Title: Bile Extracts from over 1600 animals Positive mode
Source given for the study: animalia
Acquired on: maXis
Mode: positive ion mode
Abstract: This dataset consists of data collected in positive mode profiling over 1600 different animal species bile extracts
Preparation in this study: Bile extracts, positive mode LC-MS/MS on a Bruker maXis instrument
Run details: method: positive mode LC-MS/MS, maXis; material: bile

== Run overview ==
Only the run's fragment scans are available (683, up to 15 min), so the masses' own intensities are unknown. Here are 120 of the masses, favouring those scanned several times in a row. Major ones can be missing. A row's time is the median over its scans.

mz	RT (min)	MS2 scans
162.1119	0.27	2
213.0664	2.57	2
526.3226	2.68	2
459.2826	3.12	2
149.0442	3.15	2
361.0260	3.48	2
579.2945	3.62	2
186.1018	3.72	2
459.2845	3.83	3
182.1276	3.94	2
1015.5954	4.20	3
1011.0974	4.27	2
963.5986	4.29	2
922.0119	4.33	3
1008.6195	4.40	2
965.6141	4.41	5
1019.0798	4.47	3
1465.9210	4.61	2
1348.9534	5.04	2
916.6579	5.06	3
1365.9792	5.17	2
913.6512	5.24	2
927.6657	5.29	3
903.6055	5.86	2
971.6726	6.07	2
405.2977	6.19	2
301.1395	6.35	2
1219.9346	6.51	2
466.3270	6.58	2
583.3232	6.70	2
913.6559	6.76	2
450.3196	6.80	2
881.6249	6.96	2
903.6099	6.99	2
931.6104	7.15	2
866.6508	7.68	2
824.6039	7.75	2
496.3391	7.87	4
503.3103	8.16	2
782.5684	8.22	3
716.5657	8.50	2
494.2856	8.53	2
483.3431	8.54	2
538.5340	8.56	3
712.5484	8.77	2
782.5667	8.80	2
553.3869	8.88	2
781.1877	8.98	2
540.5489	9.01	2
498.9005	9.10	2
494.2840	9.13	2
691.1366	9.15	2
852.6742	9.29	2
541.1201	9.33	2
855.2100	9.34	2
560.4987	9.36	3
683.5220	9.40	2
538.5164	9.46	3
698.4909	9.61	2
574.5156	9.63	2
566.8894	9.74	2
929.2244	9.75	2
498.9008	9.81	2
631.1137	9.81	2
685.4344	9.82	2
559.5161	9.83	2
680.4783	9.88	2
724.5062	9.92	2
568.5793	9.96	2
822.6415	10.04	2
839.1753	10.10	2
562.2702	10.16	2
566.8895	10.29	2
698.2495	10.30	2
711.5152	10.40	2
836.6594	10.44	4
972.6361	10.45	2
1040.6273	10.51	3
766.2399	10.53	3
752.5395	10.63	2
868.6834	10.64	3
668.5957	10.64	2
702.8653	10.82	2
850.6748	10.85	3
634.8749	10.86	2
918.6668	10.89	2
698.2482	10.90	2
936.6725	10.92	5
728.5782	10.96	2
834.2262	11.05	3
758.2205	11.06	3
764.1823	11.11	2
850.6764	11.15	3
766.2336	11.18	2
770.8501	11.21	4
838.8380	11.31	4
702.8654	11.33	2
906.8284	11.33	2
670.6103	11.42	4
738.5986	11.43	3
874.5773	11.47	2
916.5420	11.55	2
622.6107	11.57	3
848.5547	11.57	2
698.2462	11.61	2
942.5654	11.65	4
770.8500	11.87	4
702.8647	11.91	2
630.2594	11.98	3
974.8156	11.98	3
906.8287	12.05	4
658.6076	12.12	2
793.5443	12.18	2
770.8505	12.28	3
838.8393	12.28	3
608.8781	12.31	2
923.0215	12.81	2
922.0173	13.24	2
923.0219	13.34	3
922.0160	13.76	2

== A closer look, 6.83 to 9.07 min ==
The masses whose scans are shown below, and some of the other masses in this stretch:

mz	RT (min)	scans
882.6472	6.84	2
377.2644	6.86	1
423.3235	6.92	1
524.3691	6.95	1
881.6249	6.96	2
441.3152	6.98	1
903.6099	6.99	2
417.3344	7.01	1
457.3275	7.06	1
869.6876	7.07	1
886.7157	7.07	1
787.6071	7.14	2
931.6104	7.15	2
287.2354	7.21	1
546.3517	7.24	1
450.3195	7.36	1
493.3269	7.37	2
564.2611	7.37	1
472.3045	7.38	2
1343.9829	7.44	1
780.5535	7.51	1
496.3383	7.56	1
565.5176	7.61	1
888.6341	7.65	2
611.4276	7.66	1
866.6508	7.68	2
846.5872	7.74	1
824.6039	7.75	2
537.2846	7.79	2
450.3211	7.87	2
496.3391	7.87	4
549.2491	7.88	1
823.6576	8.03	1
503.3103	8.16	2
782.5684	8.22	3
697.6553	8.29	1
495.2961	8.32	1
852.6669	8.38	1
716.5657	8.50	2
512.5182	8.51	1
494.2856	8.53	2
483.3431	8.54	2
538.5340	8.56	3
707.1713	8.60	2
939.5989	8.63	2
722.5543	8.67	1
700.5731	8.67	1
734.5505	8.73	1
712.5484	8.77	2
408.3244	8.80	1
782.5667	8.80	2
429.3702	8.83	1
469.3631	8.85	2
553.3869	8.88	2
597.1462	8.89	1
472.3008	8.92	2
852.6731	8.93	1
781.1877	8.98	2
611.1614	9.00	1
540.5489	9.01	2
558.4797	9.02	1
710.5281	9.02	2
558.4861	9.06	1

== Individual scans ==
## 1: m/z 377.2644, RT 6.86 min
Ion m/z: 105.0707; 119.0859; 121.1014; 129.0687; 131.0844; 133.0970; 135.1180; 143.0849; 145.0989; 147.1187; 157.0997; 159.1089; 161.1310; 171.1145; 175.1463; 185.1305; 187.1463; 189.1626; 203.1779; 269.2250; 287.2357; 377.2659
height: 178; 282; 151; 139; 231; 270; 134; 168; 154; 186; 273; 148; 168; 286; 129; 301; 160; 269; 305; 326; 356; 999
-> Probably MG 18:2, C21H38O4, as [M+Na]+. This ion alone may not settle the call. Confidence 0.88.
Fragment ions:
  377.2659 = precursor
  143.0849 = C11H11+
  131.0844 = C10H11+
  129.0687 = C10H9+
  121.1014 = C9H13+
  119.0859 = C9H11+
  105.0707 = C8H9+

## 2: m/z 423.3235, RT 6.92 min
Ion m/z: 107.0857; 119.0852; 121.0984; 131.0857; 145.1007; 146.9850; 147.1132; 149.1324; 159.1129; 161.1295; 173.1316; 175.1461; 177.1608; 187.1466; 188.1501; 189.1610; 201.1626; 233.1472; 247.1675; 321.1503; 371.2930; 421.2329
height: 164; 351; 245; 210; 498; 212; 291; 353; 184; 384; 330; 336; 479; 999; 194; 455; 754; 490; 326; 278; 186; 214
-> Ion formula C29H43O2+; adduct and structure open.

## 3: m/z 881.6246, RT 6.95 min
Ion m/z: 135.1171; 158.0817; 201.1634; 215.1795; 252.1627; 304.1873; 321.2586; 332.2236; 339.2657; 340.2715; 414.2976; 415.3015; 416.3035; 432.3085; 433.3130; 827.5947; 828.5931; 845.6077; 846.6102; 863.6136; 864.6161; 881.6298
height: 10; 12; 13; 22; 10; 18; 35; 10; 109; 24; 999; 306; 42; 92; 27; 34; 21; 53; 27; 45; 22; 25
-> [M+H]+ of C52H84N2O9; best candidate, uncertain: CC(CCC(=O)NCC(=O)OC1CCC2(C)C(C1)CC(O)C1C2CCC2(C)C(C(C)CCC(=O)NCC(=O)O)CCC12)C1CCC2C3C(O)CC4CC(O)CCC4(C)C3CCC12C. Confidence 0.53. Likely class: Steroids and steroid derivatives.
Fragment ions:
  881.6298 = precursor
  863.6136 = C52H83N2O8+ (loss of H2O)
  845.6077 = C52H81N2O7+ (loss of 2 H2O)
  432.3085 = C26H42NO4+
  414.2976 = C26H40NO3+
Ranked candidates for C52H84N2O9 [M+H]+:
  CC(CCC(=O)NCC(=O)OC1CCC2(C)C(C1)CC(O)C1C2CCC2(C)C(C(C)CCC(=O)NCC(=O)O)CCC12)C1CCC2C3C(O)CC4CC(O)CCC4(C)C3CCC12C (0.53)
  CC(CCC(=O)NCC(=O)O)C1CCC2C3C(O)CC4CC(OC(=O)CNC(=O)CCC(C)C5CCC6C7CCC8CC(O)CCC8(C)C7CC(O)C56C)CCC4(C)C3CCC12C (0.10)
  CC(CCC(=O)NCC(=O)OC1CCC2(C)C(CCC3C2CC(O)C2(C)C(C(C)CCC(=O)NCC(=O)O)CCC32)C1)C1CCC2C3CCC4CC(O)CCC4(C)C3CC(O)C12C (0.03)
  not listed (0.34)

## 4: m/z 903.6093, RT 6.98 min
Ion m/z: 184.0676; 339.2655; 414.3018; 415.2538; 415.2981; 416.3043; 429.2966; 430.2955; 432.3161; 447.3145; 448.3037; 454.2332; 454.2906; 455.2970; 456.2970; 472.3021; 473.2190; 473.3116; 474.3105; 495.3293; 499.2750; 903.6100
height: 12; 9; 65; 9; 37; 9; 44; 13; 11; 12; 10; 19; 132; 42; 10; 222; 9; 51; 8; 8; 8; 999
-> Elutes with scan 3, and the two masses fit one molecule, C52H84N2O9, as [M+H]+ there and [M+Na]+ here. [M+Na]+ of C52H84N2O9; best candidate, uncertain: CC(CCC(=O)NCC(=O)OC1CCC2(C)C(C1)CC(O)C1C2CCC2(C)C(C(C)CCC(=O)NCC(=O)O)CCC12)C1CCC2C3C(O)CC4CC(O)CCC4(C)C3CCC12C. Confidence 0.56. Likely class: Steroids and steroid derivatives. This ion alone may not settle the call.
Fragment ions:
  903.6100 = precursor
  447.3145 = C24H44N2NaO4+

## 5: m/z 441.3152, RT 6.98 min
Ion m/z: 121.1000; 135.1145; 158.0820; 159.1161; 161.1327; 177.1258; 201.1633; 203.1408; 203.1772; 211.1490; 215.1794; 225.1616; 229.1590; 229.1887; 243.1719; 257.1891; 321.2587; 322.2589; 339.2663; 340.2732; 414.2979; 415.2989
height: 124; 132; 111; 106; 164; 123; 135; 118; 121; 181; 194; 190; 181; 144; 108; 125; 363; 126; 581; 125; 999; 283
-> Fragments with one fitting formula: 161.1327 C12H17+. Formula: undetermined. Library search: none.

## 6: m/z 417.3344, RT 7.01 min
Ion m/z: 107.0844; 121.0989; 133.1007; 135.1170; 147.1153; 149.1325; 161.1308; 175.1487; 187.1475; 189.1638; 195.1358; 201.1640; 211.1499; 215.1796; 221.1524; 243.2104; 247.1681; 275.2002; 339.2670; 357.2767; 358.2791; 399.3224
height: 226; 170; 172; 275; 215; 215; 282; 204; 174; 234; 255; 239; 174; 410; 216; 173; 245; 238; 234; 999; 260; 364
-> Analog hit: Deoxycholic acid | CC(CCC(=O)O)C1CCC2C3CCC4CC(O)CCC4(C)C3CC(O)C12C | [M+H-H2O]+ | delta +42.0470 | +C3H6. Ion formula C27H45O3+. The scaffold is a hypothesis.
Fragment ions:
  399.3224 = C27H43O2+ (loss of H2O)
  357.2767 = C24H37O2+ (loss of C3H8O)
  339.2670 = C24H35O+
  275.2002 = C18H27O2+ (loss of C9H18O)
  247.1681 = C16H23O2+ (loss of C11H22O)
  243.2104 = C18H27+ (loss of C9H18O3)
  221.1524 = C14H21O2+ (loss of C13H24O)
  215.1796 = C16H23+
  201.1640 = C15H21+
  195.1358 = C12H19O2+
  189.1638 = C14H21+
  187.1475 = C14H19+
  175.1487 = C13H19+
  161.1308 = C12H17+
  149.1325 = C11H17+
  147.1153 = C11H15+
  135.1170 = C10H15+
  133.1007 = C10H13+
  107.0844 = C8H11+

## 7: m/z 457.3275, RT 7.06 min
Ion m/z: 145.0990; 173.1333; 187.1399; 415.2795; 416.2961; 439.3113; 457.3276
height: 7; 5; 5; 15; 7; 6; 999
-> Best ion formula, uncertain: C27H46NaO4+. Confidence 0.50.
Fragment ions:
  457.3276 = precursor
  415.2795 = C24H40NaO4+ (loss of C3H6)
  173.1333 = C13H17+

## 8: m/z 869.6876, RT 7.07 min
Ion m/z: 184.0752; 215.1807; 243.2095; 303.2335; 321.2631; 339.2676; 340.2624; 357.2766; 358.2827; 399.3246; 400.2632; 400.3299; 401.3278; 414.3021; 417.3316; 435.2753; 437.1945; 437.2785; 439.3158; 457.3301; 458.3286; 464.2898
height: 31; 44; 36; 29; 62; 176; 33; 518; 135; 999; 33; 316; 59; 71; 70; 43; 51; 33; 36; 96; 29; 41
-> Ion formula C54H93O8+; adduct and structure open. Confidence 0.92. Likely class: Steroids and steroid derivatives.
Fragment ions:
  457.3301 = C29H45O4+
  435.2753 = C25H39O6+
  417.3316 = C27H45O3+
  399.3246 = C27H43O2+
  357.2766 = C24H37O2+
  339.2676 = C24H35O+
  321.2631 = C17H37O5+
  215.1807 = C16H23+
Ranked candidates for C27H46O4 [2M+H]+:
  CC(C)OC(=O)CCC(C)C1CCC2C3C(O)CC4CC(O)CCC4(C)C3CCC12C (0.18)
  CC(C)OC1CC2CC(O)CCC2(C)C2CCC3(C)C(C(C)CCC(=O)O)CCC3C12 (0.05)
  CC(C)OC(=O)CCC(C)C1CCC2C3CC(O)C4CC(O)CCC4(C)C3CCC12C (in silico) (0.03)
  not listed (0.74)

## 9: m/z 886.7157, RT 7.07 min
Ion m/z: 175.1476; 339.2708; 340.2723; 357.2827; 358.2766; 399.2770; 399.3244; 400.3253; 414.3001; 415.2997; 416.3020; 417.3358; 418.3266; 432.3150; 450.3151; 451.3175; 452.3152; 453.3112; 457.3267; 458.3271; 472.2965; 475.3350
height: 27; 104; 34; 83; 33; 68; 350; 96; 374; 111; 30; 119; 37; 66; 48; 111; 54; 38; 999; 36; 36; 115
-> Best ion formula, uncertain: C54H96NO8+. This ion alone may not settle the call. Confidence 0.75.
Fragment ions:
  475.3350 = C36H43+
  457.3267 = C29H45O4+
  452.3152 = C29H42NO3+
  451.3175 = C30H43O3+
  450.3151 = C33H40N+
  417.3358 = C27H45O3+
  414.3001 = C26H40NO3+
  399.3244 = C27H43O2+

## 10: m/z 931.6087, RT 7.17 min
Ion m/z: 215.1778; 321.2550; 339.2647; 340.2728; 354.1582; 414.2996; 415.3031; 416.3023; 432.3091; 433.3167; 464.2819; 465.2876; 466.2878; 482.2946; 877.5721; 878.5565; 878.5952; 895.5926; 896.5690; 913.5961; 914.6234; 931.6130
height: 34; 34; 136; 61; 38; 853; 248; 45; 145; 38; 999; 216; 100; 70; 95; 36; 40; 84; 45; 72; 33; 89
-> Best ion formula, uncertain: C52H87N2O10S+. This ion alone may not settle the call. Confidence 0.55.
Fragment ions:
  931.6130 = precursor
  913.5961 = C52H85N2O9S+ (loss of H2O)
  896.5690 = C52H82NO9S+ (loss of H2O + NH3)
  895.5926 = C52H83N2O10+
  877.5721 = C52H81N2O7S+ (loss of 3 H2O)

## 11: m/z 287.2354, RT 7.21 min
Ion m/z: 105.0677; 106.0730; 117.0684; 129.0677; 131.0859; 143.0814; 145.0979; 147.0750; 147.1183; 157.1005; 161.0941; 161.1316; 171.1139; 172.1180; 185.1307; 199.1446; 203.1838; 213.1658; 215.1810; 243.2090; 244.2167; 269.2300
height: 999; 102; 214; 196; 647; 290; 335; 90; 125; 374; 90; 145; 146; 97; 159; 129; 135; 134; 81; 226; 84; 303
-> Ion formula C20H31O+; adduct and structure open. A better scan would help confirm this. Much of the strong signal is not assigned to this ion.

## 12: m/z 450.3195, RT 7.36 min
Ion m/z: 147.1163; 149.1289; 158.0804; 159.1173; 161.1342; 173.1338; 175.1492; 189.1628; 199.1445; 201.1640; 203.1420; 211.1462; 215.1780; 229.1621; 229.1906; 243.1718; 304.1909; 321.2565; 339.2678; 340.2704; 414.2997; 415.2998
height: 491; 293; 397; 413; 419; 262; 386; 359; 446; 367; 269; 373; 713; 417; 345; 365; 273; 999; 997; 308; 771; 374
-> Likely Glycoursodeoxycholic acid, CC(CCC(=O)NCC(=O)O)C1CCC2C3C(O)CC4CC(O)CCC4(C)C3CCC12C (C26H43NO5, [M+H]+). Confidence 0.81. Likely class: Steroids and steroid derivatives.
Fragment ions:
  414.2997 = C26H40NO3+ (loss of 2 H2O)
  339.2678 = C24H35O+
  321.2565 = C24H33+
  304.1909 = C18H26NO3+ (loss of C8H18O2)
  243.1718 = C17H23O+
  215.1780 = C16H23+
  211.1462 = C16H19+
  203.1420 = C14H19O+
  201.1640 = C15H21+
  189.1628 = C14H21+
  175.1492 = C13H19+
  159.1173 = C12H15+
  158.0804 = C7H12NO3+
  147.1163 = C11H15+
Ranked candidates for C26H43NO5 [M+H]+:
  Glycoursodeoxycholic acid, CC(CCC(=O)NCC(=O)O)C1CCC2C3C(O)CC4CC(O)CCC4(C)C3CCC12C (0.81)
  glycodeoxycholic acid, CC(CCC(=O)NCC(=O)O)C1CCC2C3CCC4CC(O)CCC4(C)C3CC(O)C12C (0.03)
  not listed (0.16)

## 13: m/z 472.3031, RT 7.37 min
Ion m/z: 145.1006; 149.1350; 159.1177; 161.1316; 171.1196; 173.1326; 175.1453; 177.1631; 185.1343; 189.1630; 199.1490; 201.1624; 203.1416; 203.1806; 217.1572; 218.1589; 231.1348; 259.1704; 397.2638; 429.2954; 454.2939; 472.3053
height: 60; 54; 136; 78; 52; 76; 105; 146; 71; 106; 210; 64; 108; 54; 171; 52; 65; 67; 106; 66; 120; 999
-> Likely Glycoursodeoxycholic acid, CC(CCC(=O)NCC(=O)O)C1CCC2C3C(O)CC4CC(O)CCC4(C)C3CCC12C (C26H43NO5, [M+Na]+). Confidence 0.78. Likely class: Steroids and steroid derivatives. This ion alone may not settle the call.
Fragment ions:
  472.3053 = precursor
  454.2939 = C26H41NNaO4+ (loss of H2O)
  429.2954 = C25H42NaO4+ (loss of HNCO)
  259.1704 = C17H23O2+
  203.1806 = C15H23+
  199.1490 = C15H19+
  189.1630 = C14H21+
  177.1631 = C13H21+
  173.1326 = C13H17+
  161.1316 = C12H17+
  159.1177 = C12H15+
  145.1006 = C11H13+

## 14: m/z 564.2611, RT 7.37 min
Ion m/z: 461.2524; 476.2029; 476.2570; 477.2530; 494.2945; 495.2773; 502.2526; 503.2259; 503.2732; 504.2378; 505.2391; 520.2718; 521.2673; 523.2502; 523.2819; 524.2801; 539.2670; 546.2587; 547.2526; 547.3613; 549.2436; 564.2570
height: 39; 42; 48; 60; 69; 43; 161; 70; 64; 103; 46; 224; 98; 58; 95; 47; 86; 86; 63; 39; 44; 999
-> Neutral losses: CO2 to 520.2718, C2H4O2 to 504.2378. Formula: undetermined. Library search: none.

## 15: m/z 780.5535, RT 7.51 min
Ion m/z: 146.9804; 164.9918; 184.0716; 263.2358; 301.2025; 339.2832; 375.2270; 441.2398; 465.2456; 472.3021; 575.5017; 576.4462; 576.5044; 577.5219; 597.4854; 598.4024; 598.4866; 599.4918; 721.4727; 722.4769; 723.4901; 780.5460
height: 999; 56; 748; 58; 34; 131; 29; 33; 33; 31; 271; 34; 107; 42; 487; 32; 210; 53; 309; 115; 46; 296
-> A weak lead: PC 34:2, C42H80NO8P, [M+Na]+. Confidence 0.60.
Fragment ions:
  780.5460 = precursor
  723.4901 = C39H73NaO8P+ (loss of C3H7N)
  721.4727 = C39H71NaO8P+ (loss of C3H9N)
  577.5219 = C37H69O4+
  164.9918 = C2H7NaO5P+
  146.9804 = C2H5NaO4P+

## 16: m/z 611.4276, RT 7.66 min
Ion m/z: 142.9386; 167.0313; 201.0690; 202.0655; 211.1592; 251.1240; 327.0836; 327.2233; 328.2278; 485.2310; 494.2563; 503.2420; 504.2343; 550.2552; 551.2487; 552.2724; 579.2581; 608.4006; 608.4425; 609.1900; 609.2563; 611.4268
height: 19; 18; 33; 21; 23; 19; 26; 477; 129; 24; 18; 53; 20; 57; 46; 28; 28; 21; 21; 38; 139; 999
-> Best ion formula, uncertain: C36H60NaO6+. A better scan would help confirm this.

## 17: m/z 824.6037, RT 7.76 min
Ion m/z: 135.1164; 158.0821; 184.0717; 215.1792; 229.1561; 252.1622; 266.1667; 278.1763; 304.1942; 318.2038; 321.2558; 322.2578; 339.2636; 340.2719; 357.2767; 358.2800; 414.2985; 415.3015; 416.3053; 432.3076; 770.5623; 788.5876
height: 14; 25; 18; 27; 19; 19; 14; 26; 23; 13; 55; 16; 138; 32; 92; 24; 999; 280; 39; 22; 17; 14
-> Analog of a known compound (CC(CCC(=O)OC(=O)CCC(C)C1CCC2C3C(O)CC4CC(O)CCC4(C)C3CCC12C)C1CCC2C3C(O)CC4CC(O)CCC4(C)C3CCC12C); mass difference +57.0215, +C2H3NO. That gives C50H81NO8 ([M+H]+). The link is tentative.
Fragment ions:
  788.5876 = C50H78NO6+ (loss of 2 H2O)
  432.3076 = C26H42NO4+
  414.2985 = C26H40NO3+
  357.2767 = C24H37O2+
  339.2636 = C24H35O+
  321.2558 = C24H33+
  318.2038 = C19H28NO3+
  278.1763 = C16H24NO3+
  215.1792 = C16H23+

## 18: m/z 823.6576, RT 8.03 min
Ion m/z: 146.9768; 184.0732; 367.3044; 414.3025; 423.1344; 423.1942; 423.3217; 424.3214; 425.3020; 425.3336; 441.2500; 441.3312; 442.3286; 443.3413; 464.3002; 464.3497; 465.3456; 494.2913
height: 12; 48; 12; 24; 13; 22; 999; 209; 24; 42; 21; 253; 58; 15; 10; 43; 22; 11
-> Ion formula C54H88NaO4+; adduct and structure open. Confidence 0.94. Likely class: Steroids and steroid derivatives.
Fragment ions:
  425.3336 = C27H46NaO2+

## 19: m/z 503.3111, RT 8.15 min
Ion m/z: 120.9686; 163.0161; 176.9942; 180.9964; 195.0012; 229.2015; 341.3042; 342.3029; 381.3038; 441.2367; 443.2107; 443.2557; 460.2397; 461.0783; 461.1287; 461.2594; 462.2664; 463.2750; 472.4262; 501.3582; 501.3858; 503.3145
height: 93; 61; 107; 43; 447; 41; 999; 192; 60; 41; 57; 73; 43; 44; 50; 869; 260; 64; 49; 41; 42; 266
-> Ion C24H49NaO7P+, likely [M+Na]+ of C24H49O7P; structure open. Confidence 0.91. Likely class: Glycerophospholipids.
Fragment ions:
  503.3145 = precursor
  463.2750 = C21H45NaO7P+ (loss of C3H4)
  461.2594 = C21H43NaO7P+ (loss of C3H6)
  443.2557 = C21H41NaO6P+ (loss of C3H8O)
  341.3042 = C21H41O3+ (loss of C3H8NaO4P)
  195.0012 = C3H9NaO6P+
  120.9686 = C2H2O4P+
Ranked candidates for C24H49O7P [M+Na]+:
  CCCCCCCCCCCCCCCCCC(=O)OCC(O)COP(=O)(O)OCCC (0.49)
  not listed (0.51)

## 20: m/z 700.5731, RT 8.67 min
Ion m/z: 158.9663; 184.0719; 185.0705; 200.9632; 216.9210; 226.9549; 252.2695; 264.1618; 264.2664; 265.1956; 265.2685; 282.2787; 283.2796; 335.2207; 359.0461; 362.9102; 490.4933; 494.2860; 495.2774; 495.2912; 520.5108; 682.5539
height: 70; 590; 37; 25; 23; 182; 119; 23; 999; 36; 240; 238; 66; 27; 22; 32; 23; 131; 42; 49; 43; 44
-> HexCer 18:1;O2/16:0, C40H77NO8, [M+H]+; hexosylceramide by its class-specific fragments.
Fragment ions:
  682.5539 = C40H76NO7+ (loss of H2O)
  520.5108 = C34H66NO2+ (loss of C6H12O6)
  282.2787 = C18H36NO+
  264.2664 = C18H34N+
  252.2695 = C17H34N+

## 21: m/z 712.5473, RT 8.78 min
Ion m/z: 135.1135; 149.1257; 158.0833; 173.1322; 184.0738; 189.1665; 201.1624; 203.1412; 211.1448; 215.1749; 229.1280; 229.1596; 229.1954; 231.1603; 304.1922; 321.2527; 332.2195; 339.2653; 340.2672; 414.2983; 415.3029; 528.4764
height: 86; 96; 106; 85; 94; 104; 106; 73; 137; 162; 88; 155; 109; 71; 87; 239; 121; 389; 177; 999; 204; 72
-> Tentatively CCCCCC=CCC=CCCCCCCCC(=O)OC1CCC2(C)C(CCC3C2CC(O)C2(C)C(C(C)CCC(=O)NCC(=O)O)CCC32)C1 or a related isomer (C44H73NO6, [M+H]+). Confidence 0.54. Likely class: Steroids and steroid derivatives.
Fragment ions:
  528.4764 = C35H62NO2+ (loss of C9H12O4)
  414.2983 = C26H40NO3+
  339.2653 = C24H35O+
  332.2195 = C20H30NO3+
  304.1922 = C18H26NO3+
  229.1954 = C17H25+
  229.1596 = C16H21O+
  203.1412 = C14H19O+
  201.1624 = C15H21+
  173.1322 = C13H17+

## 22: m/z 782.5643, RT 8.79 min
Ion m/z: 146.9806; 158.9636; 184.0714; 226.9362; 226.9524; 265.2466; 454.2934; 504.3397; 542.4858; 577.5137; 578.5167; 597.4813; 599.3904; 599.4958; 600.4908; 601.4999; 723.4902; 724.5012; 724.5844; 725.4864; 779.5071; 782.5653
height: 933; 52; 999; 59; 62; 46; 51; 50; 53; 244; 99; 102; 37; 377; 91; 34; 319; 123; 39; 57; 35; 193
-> Ion formula C42H82NNaO8P+; adduct and structure open. Confidence 1.00. Likely class: Glycerophospholipids.
Fragment ions:
  782.5653 = precursor
  723.4902 = C39H73NaO8P+ (loss of C3H9N)
  454.2934 = C21H45NO7P+
  265.2466 = C16H34NaO+
  146.9806 = C2H5NaO4P+

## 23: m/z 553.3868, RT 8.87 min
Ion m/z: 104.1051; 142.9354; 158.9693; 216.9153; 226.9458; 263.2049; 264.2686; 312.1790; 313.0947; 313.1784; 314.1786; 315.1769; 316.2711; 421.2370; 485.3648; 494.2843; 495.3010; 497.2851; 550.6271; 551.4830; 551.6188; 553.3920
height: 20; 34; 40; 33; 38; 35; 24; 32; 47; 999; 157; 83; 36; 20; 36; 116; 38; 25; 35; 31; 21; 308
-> Best ion formula, uncertain: C30H58NaO5S+. Confidence 0.71.
Fragment ions:
  553.3920 = precursor
  313.1784 = C15H30NaO3S+
Ranked candidates for C30H58O5S [M+Na]+:
  Didodecyl 3,3'-sulphinylbispropionate, CCCCCCCCCCCCOC(=O)CC[S+]([O-])CCC(=O)OCCCCCCCCCCCC (0.37)
  not listed (0.63)

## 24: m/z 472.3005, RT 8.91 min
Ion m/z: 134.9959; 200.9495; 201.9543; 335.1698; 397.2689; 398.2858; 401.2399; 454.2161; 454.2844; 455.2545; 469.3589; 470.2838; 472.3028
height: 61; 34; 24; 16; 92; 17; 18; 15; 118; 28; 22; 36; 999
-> Best ion formula, uncertain: C26H43NNaO5+.

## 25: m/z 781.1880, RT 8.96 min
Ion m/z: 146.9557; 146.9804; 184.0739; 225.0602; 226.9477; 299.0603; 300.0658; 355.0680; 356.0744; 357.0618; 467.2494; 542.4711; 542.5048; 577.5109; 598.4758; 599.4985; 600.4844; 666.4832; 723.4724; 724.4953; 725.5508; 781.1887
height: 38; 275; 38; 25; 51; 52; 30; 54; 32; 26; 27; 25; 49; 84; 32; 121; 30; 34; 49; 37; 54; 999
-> Likely siloxane background ion. A better scan would help confirm this. Confidence 0.93.

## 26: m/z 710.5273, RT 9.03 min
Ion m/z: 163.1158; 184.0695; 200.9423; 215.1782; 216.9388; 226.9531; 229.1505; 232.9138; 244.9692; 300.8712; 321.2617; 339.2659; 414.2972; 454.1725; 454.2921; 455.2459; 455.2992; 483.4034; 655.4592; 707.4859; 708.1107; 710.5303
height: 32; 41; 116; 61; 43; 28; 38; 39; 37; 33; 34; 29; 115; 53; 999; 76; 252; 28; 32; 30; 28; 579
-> Ion C42H73NNaO6+, likely [M+Na]+ of C42H73NO6; structure open. A better scan would help confirm this. Confidence 0.74.
Fragment ions:
  710.5303 = precursor
  454.2921 = C26H41NNaO4+
Ranked candidates for C42H73NO6 [M+Na]+:
  CCCCCCCCCCCCCCCC(=O)OC1CCC2(C)C(CCC3C2CC(O)C2(C)C(C(C)CCC(=O)NCC(=O)O)CCC32)C1 (0.28)
  CCCCCCCCCCCCCCCC(=O)OC1CC2C(CCC3CC(O)CCC32C)C2CCC(C(C)CCC(=O)NCC(=O)O)C12C (in silico) (0.03)
  CCCCCCCCCCCCCCCC(=O)OC1CC2CC(O)CCC2(C)C2CCC3(C)C(C(C)CCC(=O)NCC(=O)O)CCC3C12 (in silico) (0.03)
  not listed (0.66)

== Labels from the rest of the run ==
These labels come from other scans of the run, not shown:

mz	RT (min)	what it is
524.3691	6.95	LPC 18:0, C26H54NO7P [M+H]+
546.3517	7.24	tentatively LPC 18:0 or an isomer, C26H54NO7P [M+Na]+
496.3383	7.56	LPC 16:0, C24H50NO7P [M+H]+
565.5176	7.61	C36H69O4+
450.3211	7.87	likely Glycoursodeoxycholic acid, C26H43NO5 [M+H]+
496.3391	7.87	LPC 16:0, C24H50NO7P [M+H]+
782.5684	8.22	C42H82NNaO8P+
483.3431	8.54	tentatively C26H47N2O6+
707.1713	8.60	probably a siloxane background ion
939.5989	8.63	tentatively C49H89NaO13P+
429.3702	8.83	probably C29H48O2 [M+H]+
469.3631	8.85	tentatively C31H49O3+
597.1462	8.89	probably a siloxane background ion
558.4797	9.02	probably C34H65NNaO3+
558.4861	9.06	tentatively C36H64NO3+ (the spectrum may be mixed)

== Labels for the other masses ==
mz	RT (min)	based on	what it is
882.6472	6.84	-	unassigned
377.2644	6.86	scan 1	likely MG 18:2, C21H38O4 [M+Na]+
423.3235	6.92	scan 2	probably C29H43O2+
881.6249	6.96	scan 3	tentatively CC(CCC(=O)NCC(=O)OC1CCC2(C)C(C1)CC(O)C1C2CCC2(C)C(C(C)CCC(=O)NCC(=O)O)CCC12)C1CCC2C3C(O)CC4CC(O)CCC4(C)C3CCC12C, C52H84N2O9 [M+H]+
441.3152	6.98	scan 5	unassigned
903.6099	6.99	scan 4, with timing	probably [M+Na]+ of the molecule that gives 881.6249 (C52H84N2O9)
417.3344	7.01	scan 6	C27H45O3+
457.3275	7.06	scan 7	tentatively C27H46NaO4+
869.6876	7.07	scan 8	C54H93O8+
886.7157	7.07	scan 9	tentatively C54H96NO8+
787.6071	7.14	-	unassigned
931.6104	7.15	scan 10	tentatively C52H87N2O10S+
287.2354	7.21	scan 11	probably C20H31O+ (the spectrum may be mixed)
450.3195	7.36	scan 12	likely Glycoursodeoxycholic acid, C26H43NO5 [M+H]+
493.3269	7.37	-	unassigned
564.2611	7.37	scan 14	unassigned
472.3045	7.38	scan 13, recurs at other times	likely Glycoursodeoxycholic acid, C26H43NO5 [M+Na]+ (perhaps background, or a peak's tail)
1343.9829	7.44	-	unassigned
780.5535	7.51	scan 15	tentatively PC 34:2, C42H80NO8P [M+Na]+
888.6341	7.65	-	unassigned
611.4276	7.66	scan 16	tentatively C36H60NaO6+
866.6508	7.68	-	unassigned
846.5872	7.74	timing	probably [M+Na]+ of the molecule that gives 824.6039 (C50H81NO8)
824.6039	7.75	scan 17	probably C50H81NO8 [M+H]+
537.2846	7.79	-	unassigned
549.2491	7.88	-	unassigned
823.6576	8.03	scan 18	C54H88NaO4+
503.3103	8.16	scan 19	probably C24H49O7P [M+Na]+
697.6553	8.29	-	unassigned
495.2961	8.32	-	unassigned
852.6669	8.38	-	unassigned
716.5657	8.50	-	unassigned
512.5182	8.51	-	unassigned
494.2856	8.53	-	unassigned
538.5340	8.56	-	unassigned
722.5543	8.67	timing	probably [M+Na]+ of the molecule that gives 700.5731 (HexCer 18:1;O2/16:0)
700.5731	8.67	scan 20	HexCer 18:1;O2/16:0, C40H77NO8 [M+H]+
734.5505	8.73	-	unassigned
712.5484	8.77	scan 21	tentatively CCCCCC=CCC=CCCCCCCCC(=O)OC1CCC2(C)C(CCC3C2CC(O)C2(C)C(C(C)CCC(=O)NCC(=O)O)CCC32)C1 or an isomer, C44H73NO6 [M+H]+
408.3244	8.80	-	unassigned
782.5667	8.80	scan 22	C42H82NNaO8P+
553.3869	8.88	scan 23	tentatively C30H58NaO5S+
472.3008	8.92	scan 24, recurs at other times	tentatively C26H43NNaO5+ (perhaps background, or a peak's tail)
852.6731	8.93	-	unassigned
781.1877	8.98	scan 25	probably a siloxane background ion
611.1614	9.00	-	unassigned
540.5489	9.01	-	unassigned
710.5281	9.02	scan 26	probably C42H73NO6 [M+Na]+

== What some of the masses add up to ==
- At 6.96 min, 2 masses probably come from one molecule, tentatively CC(CCC(=O)NCC(=O)OC1CCC2(C)C(C1)CC(O)C1C2CCC2(C)C(C(C)CCC(=O)NCC(=O)O)CCC12)C1CCC2C3C(O)CC4CC(O)CCC4(C)C3CCC12C (C52H84N2O9): 881.6249 [M+H]+ and 903.6099 [M+Na]+.
- At 7.75 min, 2 masses probably come from one molecule, C50H81NO8: 824.6039 [M+H]+ and 846.5872 [M+Na]+.
- At 8.67 min, 2 masses probably come from one molecule, HexCer 18:1;O2/16:0 (C40H77NO8): 700.5731 [M+H]+ and 722.5543 [M+Na]+.